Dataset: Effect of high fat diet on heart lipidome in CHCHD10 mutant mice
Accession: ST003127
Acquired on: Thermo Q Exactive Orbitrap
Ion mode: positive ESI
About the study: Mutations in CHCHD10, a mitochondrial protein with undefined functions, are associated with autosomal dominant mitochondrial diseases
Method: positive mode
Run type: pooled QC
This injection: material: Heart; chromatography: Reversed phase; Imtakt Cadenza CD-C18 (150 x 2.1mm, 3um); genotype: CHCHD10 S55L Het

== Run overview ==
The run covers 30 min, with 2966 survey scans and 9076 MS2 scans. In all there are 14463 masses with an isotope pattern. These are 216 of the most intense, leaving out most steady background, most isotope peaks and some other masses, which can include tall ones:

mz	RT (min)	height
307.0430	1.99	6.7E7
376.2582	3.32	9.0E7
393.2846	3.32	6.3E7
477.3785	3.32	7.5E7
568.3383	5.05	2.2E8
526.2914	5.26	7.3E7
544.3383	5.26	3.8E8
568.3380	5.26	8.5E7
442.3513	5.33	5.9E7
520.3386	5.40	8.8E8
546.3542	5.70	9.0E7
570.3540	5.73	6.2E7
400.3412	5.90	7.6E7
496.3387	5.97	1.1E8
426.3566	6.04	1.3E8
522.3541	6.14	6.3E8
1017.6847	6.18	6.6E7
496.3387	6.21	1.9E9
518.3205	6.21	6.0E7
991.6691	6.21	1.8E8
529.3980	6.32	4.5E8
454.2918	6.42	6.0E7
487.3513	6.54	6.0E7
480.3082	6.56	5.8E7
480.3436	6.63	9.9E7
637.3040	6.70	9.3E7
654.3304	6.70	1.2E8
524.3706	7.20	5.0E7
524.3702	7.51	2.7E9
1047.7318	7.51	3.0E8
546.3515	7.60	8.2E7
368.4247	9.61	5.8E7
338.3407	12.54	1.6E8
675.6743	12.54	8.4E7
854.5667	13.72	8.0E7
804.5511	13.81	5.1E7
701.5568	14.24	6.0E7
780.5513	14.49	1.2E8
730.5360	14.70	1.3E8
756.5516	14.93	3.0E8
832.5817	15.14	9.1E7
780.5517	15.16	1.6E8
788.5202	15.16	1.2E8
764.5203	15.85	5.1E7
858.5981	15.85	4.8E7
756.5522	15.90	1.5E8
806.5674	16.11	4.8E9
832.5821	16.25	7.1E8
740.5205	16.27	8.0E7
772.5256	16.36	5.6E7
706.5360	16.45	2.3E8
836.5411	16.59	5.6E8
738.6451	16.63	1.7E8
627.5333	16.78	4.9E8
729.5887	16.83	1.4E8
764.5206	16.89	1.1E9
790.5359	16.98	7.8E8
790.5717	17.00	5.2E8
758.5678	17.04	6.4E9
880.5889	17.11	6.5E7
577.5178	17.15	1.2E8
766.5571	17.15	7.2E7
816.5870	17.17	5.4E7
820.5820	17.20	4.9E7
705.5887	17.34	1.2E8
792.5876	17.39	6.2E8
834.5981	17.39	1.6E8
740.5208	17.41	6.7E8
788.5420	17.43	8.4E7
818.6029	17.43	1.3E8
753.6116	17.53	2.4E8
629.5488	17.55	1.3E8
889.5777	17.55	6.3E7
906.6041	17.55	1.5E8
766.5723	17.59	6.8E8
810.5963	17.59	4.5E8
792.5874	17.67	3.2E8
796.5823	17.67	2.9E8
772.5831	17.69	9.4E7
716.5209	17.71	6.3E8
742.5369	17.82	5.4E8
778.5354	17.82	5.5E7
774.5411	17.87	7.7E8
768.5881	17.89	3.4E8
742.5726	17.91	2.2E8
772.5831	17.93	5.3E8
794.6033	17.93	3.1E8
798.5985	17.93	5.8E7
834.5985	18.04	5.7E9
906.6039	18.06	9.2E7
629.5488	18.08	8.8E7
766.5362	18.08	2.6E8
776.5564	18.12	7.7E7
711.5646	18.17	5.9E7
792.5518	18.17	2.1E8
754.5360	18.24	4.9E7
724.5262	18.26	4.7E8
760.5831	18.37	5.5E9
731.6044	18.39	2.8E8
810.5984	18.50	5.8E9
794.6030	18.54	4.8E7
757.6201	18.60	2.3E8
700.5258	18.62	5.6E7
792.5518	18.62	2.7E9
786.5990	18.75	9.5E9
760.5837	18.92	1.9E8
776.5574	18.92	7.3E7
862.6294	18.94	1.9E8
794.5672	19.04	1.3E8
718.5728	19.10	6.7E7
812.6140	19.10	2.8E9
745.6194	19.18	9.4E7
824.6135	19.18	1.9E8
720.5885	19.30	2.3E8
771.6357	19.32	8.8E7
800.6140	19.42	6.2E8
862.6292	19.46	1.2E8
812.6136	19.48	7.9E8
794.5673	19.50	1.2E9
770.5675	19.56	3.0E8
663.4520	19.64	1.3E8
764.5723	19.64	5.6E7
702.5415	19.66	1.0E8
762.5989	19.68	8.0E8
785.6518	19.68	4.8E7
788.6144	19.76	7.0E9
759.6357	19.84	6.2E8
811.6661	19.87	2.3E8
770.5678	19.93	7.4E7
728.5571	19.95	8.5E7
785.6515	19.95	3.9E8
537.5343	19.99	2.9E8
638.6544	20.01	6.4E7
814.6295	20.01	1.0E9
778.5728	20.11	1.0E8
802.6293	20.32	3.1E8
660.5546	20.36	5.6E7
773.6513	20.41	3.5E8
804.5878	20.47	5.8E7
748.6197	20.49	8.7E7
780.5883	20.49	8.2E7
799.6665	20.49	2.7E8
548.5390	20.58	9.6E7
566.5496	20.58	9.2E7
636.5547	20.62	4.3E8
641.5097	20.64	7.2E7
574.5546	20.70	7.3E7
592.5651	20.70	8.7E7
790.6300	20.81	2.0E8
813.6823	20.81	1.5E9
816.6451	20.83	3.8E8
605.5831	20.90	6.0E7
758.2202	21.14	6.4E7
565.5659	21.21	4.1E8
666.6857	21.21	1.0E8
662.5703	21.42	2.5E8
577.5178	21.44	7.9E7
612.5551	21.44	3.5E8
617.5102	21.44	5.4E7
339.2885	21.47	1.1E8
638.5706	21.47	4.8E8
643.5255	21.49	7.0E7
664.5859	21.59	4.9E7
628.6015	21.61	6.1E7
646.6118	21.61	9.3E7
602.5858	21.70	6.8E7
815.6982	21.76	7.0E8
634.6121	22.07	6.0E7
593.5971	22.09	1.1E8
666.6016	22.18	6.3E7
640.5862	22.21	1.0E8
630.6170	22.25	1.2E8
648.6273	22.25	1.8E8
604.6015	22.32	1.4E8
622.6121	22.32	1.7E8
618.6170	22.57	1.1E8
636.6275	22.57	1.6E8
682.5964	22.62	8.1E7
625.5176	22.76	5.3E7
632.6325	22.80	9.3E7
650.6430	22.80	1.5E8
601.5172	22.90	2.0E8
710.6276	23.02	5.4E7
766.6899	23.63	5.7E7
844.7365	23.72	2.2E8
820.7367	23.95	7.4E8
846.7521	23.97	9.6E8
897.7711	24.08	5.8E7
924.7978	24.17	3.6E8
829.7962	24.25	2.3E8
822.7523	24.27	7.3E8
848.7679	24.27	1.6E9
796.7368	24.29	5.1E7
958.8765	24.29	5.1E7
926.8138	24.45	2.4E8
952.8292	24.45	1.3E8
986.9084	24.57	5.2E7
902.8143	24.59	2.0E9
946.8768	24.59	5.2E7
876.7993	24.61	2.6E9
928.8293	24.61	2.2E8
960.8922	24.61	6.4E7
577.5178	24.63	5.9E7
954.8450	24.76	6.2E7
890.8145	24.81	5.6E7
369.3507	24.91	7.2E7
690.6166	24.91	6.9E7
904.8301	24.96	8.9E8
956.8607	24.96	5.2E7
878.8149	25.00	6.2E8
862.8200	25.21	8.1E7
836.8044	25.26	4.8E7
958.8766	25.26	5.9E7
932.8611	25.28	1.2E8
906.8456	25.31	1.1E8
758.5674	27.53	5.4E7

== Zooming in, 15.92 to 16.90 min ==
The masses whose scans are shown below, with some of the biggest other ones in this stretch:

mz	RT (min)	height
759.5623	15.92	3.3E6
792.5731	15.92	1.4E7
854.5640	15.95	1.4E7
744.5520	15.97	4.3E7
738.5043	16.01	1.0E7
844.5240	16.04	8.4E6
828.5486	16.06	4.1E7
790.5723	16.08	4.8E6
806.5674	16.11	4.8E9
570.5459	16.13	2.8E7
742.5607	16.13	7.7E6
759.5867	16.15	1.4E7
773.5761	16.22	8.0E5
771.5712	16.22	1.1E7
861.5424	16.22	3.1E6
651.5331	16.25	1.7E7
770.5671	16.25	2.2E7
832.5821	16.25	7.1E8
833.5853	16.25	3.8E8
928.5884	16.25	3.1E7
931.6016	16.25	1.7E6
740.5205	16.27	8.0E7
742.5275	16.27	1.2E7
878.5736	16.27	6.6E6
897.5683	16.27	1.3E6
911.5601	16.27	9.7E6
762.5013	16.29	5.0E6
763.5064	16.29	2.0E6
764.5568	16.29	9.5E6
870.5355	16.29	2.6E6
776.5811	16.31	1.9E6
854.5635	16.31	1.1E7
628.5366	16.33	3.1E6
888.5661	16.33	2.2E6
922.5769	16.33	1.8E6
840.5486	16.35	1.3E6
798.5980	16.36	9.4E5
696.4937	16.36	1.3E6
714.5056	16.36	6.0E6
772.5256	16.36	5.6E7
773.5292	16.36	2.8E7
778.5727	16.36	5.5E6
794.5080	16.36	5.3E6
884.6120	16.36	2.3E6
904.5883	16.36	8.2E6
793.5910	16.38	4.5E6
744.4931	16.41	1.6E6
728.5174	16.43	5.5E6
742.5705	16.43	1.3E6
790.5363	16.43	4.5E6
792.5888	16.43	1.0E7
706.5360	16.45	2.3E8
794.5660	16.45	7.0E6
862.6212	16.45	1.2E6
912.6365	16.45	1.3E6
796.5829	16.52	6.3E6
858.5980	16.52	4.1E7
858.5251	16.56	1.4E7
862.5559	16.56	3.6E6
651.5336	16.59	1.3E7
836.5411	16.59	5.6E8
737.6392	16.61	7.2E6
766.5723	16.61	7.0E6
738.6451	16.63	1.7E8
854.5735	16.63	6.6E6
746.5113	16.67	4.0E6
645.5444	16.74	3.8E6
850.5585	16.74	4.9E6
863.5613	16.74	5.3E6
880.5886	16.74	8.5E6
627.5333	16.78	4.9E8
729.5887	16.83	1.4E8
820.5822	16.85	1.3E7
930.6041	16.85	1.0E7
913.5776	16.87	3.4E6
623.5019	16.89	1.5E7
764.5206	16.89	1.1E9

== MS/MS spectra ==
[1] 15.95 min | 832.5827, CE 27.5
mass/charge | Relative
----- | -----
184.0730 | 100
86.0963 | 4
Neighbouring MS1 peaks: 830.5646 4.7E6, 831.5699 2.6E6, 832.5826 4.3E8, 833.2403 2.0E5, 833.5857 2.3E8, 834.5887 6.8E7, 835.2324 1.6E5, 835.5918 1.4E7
Composition C48H83NO8P+; not identified further. Confidence 0.95. Class: Glycerophospholipids.

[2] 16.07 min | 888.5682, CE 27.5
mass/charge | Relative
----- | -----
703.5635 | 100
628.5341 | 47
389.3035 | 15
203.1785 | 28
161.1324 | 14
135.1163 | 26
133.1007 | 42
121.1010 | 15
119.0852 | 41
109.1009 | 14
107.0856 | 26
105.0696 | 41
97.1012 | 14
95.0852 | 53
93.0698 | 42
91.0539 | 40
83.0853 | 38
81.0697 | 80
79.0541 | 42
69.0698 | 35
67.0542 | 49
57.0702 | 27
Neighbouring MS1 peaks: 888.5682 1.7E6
Tentative composition C48H84NNaO10P+. Another ion of the same compound would help confirm this. Confidence 0.64.

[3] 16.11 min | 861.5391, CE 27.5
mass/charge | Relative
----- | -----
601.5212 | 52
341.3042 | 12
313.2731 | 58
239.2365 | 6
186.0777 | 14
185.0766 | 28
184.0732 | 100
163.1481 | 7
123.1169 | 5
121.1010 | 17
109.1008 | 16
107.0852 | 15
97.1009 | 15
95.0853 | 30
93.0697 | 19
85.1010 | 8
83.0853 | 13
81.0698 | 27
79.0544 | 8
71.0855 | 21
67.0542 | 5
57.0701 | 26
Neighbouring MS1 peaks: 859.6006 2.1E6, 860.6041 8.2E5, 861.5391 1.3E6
Small ions: 95.0853 C7H11+, 93.0697 C7H9+, 81.0698 C6H9+, 71.0855 C5H11+, 57.0701 C4H9+.

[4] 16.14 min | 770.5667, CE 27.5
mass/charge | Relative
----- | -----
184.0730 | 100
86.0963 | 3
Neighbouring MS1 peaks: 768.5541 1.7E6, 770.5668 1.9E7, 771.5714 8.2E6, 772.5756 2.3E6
C43H81NO8P+; most likely C43H80NO8P as [M+H]+. No structure assigned. Confidence 0.93. Class: Glycerophospholipids.

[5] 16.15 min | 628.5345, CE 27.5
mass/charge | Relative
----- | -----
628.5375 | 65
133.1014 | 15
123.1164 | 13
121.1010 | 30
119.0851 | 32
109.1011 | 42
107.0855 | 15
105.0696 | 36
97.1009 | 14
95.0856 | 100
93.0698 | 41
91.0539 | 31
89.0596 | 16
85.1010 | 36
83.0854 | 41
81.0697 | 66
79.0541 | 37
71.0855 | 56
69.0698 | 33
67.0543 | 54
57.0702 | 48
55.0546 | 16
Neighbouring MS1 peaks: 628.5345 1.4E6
Appears at about the same time as scan 2, which has this ion among its fragments, so it may be a piece formed before the scan. Without that clue: Small ions: 95.0856 C7H11+, 81.0697 C6H9+, 71.0855 C5H11+, 67.0543 C5H7+, 57.0702 C4H9+.

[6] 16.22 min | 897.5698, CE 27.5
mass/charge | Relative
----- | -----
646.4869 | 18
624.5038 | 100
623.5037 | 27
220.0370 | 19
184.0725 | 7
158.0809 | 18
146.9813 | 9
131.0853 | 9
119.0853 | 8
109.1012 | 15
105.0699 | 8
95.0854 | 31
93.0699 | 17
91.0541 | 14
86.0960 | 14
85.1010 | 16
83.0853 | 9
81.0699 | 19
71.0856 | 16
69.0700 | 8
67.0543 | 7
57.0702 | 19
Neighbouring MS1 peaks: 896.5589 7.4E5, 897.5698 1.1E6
Small ions: 158.0809 C7H12NO3+, 95.0854 C7H11+, 93.0699 C7H9+, 81.0699 C6H9+, 57.0702 C4H9+.

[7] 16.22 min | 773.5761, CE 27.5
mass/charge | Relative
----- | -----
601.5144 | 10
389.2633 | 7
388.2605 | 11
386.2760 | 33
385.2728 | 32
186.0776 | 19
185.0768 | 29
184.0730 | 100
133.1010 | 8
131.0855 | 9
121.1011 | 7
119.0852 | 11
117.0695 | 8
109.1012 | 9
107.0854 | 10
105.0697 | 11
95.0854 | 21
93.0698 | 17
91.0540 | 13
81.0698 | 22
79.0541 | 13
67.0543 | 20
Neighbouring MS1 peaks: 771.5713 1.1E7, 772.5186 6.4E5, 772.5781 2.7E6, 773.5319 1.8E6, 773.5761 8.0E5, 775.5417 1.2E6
Tentative composition C42H82N2O8P+. Another ion of the same compound would help confirm this. Confidence 0.69. The spectrum may be mixed.

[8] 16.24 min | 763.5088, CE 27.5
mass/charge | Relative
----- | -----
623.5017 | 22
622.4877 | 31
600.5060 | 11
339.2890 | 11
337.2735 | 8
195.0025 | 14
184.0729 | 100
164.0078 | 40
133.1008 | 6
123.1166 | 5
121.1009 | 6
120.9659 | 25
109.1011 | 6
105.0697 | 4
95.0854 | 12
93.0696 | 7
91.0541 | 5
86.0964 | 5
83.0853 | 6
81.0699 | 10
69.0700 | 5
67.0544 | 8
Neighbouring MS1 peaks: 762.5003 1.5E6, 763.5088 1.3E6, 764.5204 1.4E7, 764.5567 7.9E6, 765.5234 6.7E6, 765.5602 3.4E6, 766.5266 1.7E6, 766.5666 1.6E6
Tentative composition C41H74NNaO8P+. What was isolated is the M+1 isotope of that ion. Confidence 0.69.

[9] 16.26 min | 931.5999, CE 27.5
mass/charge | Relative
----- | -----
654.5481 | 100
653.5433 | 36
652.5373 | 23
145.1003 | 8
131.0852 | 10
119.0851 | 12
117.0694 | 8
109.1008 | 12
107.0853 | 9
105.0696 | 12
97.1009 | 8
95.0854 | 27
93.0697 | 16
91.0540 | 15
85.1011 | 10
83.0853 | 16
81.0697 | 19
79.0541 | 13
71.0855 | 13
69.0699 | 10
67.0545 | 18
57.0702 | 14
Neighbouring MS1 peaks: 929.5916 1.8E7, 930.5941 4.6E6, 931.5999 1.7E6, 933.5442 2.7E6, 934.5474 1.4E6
Small ions: 95.0854 C7H11+, 93.0697 C7H9+, 83.0853 C6H11+, 81.0697 C6H9+, 67.0545 C5H7+.

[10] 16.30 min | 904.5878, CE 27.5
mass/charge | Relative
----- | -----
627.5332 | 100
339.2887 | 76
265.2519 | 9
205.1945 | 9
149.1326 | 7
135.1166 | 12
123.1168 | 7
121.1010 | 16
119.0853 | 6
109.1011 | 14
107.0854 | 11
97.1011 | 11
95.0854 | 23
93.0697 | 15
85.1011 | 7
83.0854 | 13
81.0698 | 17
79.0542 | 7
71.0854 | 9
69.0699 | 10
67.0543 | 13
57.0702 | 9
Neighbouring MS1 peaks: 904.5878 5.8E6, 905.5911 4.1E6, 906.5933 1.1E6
PI 38:4, C47H83O13P, [M+NH4]+; phosphatidylinositol by its class-specific fragments.

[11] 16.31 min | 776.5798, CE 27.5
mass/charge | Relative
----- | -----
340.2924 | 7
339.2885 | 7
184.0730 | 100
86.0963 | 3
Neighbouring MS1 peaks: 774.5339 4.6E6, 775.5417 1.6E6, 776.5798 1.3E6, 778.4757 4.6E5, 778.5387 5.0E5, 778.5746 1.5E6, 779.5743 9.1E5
C42H83NO9P+; most likely C42H82NO9P as [M+H]+. No structure assigned. Confidence 0.75. Class: Glycerophospholipids. This scan alone may not settle the call.

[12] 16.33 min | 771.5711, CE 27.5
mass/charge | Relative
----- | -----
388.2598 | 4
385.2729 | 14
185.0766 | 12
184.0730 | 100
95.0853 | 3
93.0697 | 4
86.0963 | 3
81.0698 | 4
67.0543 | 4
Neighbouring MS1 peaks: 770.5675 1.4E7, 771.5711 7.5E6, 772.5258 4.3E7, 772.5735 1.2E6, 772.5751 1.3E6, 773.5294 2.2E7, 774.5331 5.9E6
Composition C43H81NO8P+; not identified further. Confidence 0.97. Class: Glycerophospholipids. What was isolated is the M+1 isotope of that ion.

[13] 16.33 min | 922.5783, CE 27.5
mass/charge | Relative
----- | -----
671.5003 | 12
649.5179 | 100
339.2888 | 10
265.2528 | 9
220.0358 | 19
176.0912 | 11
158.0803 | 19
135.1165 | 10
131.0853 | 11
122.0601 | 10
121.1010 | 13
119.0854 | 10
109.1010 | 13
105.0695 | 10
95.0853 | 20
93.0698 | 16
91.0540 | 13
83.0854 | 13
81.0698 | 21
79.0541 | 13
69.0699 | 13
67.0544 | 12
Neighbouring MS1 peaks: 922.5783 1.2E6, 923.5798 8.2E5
Small ions: 109.1010 C8H13+, 95.0853 C7H11+, 93.0698 C7H9+, 81.0698 C6H9+, 79.0541 C6H7+.

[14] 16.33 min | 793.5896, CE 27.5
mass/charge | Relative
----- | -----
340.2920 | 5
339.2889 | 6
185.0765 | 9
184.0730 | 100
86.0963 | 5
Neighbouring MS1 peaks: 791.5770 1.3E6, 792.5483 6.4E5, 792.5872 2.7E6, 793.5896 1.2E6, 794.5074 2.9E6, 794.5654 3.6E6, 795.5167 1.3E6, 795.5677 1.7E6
Likely the lipid PC O-38:6 (C46H82NO7P, [M+H]+). What was isolated is the M+1 isotope of that ion. Confidence 0.81.

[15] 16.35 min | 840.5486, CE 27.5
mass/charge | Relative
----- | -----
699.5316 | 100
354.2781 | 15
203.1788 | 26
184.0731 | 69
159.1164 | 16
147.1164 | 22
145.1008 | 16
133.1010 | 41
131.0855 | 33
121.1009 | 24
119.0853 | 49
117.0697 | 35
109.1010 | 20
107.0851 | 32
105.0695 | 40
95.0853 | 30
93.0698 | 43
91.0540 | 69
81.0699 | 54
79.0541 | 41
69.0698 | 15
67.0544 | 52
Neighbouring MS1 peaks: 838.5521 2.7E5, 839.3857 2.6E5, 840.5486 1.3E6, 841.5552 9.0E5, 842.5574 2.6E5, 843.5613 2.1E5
Composition C49H79NO8P+; not identified further. Confidence 1.00. Class: Glycerophospholipids.

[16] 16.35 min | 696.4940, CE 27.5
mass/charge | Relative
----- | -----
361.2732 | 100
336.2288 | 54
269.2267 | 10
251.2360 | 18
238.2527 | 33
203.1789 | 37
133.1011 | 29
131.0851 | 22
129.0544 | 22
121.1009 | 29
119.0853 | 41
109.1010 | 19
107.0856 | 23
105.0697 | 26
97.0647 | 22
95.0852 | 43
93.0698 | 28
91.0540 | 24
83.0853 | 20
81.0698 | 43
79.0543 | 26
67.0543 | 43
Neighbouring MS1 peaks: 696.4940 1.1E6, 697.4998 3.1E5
Tentative composition C39H71NO7P+. Confidence 0.86. Class: Glycerophospholipids.

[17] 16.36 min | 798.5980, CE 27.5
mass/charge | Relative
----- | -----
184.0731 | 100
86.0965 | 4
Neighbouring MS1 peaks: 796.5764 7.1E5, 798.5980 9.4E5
Tentative composition C45H85NO8P+. Confidence 0.89. Class: Glycerophospholipids.

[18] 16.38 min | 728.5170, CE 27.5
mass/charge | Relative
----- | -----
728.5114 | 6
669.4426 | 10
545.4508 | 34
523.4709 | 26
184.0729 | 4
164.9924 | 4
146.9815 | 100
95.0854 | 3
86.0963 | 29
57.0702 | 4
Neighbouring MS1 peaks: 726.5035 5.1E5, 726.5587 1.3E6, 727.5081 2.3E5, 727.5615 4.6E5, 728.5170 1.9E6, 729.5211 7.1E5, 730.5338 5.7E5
C38H76NNaO8P+; most likely C38H76NO8P as [M+Na]+. No structure assigned. Confidence 0.92. Class: Glycerophospholipids.

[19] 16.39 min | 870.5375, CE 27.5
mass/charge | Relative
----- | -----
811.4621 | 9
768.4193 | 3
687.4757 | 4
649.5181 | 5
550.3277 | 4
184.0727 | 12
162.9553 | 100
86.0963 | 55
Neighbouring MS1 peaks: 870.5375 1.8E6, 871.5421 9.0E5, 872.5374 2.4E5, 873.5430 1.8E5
This mass peaks at the same time as that of scan 1, and the two masses fit one molecule, C48H82NO8P, as [M+H]+ there and [M+K]+ here. Likely the lipid PC 40:7 (C48H82NO8P, [M+K]+). Another ion of the same compound would help confirm this. Confidence 0.79.

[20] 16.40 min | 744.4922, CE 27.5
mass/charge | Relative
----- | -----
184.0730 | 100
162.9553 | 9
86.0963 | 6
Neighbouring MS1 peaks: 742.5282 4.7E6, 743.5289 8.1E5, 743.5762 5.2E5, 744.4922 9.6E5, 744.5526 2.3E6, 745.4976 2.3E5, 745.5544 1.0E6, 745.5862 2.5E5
Elutes with scan 18, and together they fit one molecule, C38H76NO8P, as [M+Na]+ there and [M+K]+ here. Likely the lipid PC 30:0 (C38H76NO8P, [M+K]+). Another ion of the same compound would help confirm this. Confidence 0.80. The spectrum may be mixed.

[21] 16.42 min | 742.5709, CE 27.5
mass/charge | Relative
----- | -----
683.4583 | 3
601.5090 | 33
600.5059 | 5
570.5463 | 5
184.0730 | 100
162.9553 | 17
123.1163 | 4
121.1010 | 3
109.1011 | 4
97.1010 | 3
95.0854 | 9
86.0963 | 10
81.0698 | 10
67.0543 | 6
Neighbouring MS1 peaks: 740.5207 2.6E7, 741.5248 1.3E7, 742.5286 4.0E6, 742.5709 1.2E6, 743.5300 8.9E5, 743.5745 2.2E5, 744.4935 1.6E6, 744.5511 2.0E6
C42H81NO7P+; most likely C42H80NO7P as [M+H]+. No structure assigned. Confidence 0.83. Class: Glycerophospholipids. The spectrum may be mixed.

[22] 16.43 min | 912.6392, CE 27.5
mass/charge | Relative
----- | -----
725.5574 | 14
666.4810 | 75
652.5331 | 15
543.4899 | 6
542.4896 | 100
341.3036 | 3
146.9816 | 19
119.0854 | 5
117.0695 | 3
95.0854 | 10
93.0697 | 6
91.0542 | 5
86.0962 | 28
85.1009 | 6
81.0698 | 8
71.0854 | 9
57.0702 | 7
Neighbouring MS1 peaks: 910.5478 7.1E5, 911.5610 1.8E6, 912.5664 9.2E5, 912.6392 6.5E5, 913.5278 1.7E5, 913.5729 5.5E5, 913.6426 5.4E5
Small ions: 95.0854 C7H11+, 86.0962 C5H12N+, 81.0698 C6H9+, 71.0854 C5H11+, 57.0702 C4H9+. The spectrum may be mixed.

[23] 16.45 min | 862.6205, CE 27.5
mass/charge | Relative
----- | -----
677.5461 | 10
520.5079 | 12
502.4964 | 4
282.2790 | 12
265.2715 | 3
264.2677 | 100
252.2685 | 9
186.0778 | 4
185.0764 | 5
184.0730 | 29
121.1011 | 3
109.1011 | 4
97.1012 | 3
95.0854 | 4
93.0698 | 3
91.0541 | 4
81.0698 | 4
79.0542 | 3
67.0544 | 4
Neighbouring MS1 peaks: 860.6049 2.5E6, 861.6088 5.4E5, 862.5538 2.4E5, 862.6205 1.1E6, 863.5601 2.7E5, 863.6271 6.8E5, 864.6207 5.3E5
A weak lead: Hex2Cer 34:1;O2, C46H87NO13, [M+H]+. Confidence 0.68.

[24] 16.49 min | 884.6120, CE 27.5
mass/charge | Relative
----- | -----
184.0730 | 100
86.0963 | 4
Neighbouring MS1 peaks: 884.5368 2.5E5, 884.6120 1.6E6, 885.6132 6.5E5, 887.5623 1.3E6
A weak lead: PC 44:9, C52H86NO8P, [M+H]+. Confidence 0.53.

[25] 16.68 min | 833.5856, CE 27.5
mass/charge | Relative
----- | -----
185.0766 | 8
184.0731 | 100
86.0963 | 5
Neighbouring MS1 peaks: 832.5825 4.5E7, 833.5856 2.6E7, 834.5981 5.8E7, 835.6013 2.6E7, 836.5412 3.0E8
Lipid PC 40:7 (C48H82NO8P, [M+H]+); chains and positions are not fixed. What was isolated is the M+1 isotope of that ion. Confidence 0.92.

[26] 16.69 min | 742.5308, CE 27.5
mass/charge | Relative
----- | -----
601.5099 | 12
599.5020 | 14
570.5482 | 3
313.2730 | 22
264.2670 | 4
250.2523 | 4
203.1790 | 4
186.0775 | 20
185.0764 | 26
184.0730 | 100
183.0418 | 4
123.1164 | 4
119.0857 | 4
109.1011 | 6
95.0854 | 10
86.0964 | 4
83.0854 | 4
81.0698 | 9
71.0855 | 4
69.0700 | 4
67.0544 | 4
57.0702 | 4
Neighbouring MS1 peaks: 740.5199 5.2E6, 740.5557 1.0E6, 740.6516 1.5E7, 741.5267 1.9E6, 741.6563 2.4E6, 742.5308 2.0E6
Small ions: 109.1011 C8H13+, 95.0854 C7H11+, 81.0698 C6H9+.

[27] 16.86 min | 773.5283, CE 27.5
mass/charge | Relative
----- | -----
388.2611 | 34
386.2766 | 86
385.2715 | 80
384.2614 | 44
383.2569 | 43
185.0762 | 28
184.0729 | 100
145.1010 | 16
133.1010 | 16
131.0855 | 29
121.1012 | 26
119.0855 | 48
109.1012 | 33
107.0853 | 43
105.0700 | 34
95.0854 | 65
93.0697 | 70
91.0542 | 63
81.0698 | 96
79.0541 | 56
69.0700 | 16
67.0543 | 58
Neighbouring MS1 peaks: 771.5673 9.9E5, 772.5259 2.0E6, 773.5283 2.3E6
Small ions: 95.0854 C7H11+, 93.0697 C7H9+, 91.0542 C7H7+, 81.0698 C6H9+, 67.0543 C5H7+.

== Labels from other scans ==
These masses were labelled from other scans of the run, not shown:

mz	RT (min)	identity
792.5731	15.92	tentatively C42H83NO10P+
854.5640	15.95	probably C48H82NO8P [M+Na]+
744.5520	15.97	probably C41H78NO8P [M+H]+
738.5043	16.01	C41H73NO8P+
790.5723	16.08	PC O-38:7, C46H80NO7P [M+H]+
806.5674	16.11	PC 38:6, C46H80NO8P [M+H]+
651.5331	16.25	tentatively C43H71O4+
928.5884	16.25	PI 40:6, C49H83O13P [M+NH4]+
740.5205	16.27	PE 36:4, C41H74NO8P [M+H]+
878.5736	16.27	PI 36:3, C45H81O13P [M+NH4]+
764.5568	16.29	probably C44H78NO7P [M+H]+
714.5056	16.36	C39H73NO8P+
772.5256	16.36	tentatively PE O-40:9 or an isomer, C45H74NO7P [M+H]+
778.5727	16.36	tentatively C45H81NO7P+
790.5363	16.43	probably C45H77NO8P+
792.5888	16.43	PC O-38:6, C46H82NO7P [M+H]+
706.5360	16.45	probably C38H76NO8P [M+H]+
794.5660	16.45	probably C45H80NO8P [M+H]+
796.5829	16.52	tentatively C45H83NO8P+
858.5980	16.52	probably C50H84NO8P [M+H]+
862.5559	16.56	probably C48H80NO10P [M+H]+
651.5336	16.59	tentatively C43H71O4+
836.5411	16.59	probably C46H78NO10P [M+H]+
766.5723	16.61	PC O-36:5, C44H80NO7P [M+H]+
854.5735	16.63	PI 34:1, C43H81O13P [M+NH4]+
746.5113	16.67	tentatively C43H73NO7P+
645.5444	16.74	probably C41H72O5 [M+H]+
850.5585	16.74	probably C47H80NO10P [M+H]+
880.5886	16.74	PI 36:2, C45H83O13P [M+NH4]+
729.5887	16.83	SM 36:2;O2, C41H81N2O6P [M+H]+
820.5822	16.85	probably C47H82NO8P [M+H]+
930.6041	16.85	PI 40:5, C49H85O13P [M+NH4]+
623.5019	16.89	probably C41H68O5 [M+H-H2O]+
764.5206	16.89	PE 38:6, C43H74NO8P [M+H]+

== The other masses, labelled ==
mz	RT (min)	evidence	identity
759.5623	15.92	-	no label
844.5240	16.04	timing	probably [M+K]+ of the molecule that gives 806.5674 (PC 38:6)
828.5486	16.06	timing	probably [M+Na]+ of the molecule that gives 806.5674 (PC 38:6)
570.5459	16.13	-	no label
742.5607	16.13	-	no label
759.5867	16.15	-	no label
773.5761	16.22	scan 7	tentatively C42H82N2O8P+ (the spectrum may be mixed)
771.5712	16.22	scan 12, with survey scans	probably an isotope peak of 770.5671
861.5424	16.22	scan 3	no label
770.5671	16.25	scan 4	probably C43H80NO8P [M+H]+
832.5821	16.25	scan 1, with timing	probably [M+H]+ of the molecule that gives 870.5355 (likely PC 40:7)
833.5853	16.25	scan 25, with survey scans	probably an isotope peak of 832.5821
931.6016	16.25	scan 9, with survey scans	probably an isotope peak of 928.5884
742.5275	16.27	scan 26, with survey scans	probably an isotope peak of 740.5205
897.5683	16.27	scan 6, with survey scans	probably an isotope peak of 896.5602
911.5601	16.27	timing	probably [M+H]+ of the molecule that gives 928.5884 (PI 40:6)
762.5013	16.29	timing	probably [M+Na]+ of the molecule that gives 740.5205 (PE 36:4)
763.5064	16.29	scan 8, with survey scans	probably an isotope peak of 762.5013
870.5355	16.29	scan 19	likely PC 40:7, C48H82NO8P [M+K]+
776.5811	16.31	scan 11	probably C42H82NO9P [M+H]+
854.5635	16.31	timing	probably [M+Na]+ of the molecule that gives 870.5355 (likely PC 40:7)
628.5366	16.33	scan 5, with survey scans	probably an isotope peak of 627.5338
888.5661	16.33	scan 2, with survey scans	probably an isotope peak of 887.5614, and not the ion that its scan alone suggests
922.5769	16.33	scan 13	no label
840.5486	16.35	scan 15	C49H79NO8P+
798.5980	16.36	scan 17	tentatively C45H85NO8P+
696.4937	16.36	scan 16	tentatively C39H71NO7P+
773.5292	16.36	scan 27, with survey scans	probably an isotope peak of 772.5256
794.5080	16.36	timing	probably [M+Na]+ of the molecule that gives 772.5256 (tentatively PE O-40:9 or an isomer)
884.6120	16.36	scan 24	tentatively PC 44:9, C52H86NO8P [M+H]+
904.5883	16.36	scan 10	PI 38:4, C47H83O13P [M+NH4]+
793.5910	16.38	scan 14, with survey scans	probably an isotope peak of 792.5888
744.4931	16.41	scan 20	likely PC 30:0, C38H76NO8P [M+K]+ (the spectrum may be mixed)
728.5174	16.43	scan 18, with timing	probably [M+Na]+ of the molecule that gives 744.4931 (likely PC 30:0)
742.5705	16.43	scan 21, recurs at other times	probably C42H80NO7P [M+H]+ (the spectrum may be mixed) (perhaps background, or a peak's tail)
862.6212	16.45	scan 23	tentatively Hex2Cer 34:1;O2, C46H87NO13 [M+H]+
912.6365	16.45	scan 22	no label
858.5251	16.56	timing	probably [M+Na]+ of the molecule that gives 836.5411 (C46H78NO10P)
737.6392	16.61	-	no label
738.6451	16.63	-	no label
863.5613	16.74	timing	probably [M+H]+ of the molecule that gives 880.5886 (PI 36:2)
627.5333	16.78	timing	probably [M+H-H2O]+ of the molecule that gives 645.5444 (C41H72O5)
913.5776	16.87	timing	probably [M+H]+ of the molecule that gives 930.6041 (PI 40:5)

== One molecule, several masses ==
- At 16.11 min, 3 masses probably come from one molecule, PC 38:6 (C46H80NO8P): 806.5674 [M+H]+, 828.5486 [M+Na]+ and 844.5240 [M+K]+.
- At 16.25 min, 2 masses probably come from one molecule, PI 40:6 (C49H83O13P): 928.5884 [M+NH4]+ and 911.5601 [M+H]+.
- At 16.27 min, 2 masses probably come from one molecule, PE 36:4 (C41H74NO8P): 740.5205 [M+H]+ and 762.5013 [M+Na]+.
- At 16.29 min, 3 masses probably come from one molecule, likely PC 40:7 (C48H82NO8P): 870.5355 [M+K]+, 832.5821 [M+H]+ and 854.5635 [M+Na]+.
- At 16.36 min, 2 masses probably come from one molecule, tentatively PE O-40:9 or an isomer (C45H74NO7P): 772.5256 [M+H]+ and 794.5080 [M+Na]+.
- At 16.41 min, 2 masses probably come from one molecule, likely PC 30:0 (C38H76NO8P): 744.4931 [M+K]+ and 728.5174 [M+Na]+.
- At 16.59 min, 2 masses probably come from one molecule, C46H78NO10P: 836.5411 [M+H]+ and 858.5251 [M+Na]+.
- At 16.74 min, 2 masses probably come from one molecule, PI 36:2 (C45H83O13P): 880.5886 [M+NH4]+ and 863.5613 [M+H]+.
- At 16.74 min, 2 masses probably come from one molecule, C41H72O5: 645.5444 [M+H]+ and 627.5333 [M+H-H2O]+.
- At 16.85 min, 2 masses probably come from one molecule, PI 40:5 (C49H85O13P): 930.6041 [M+NH4]+ and 913.5776 [M+H]+.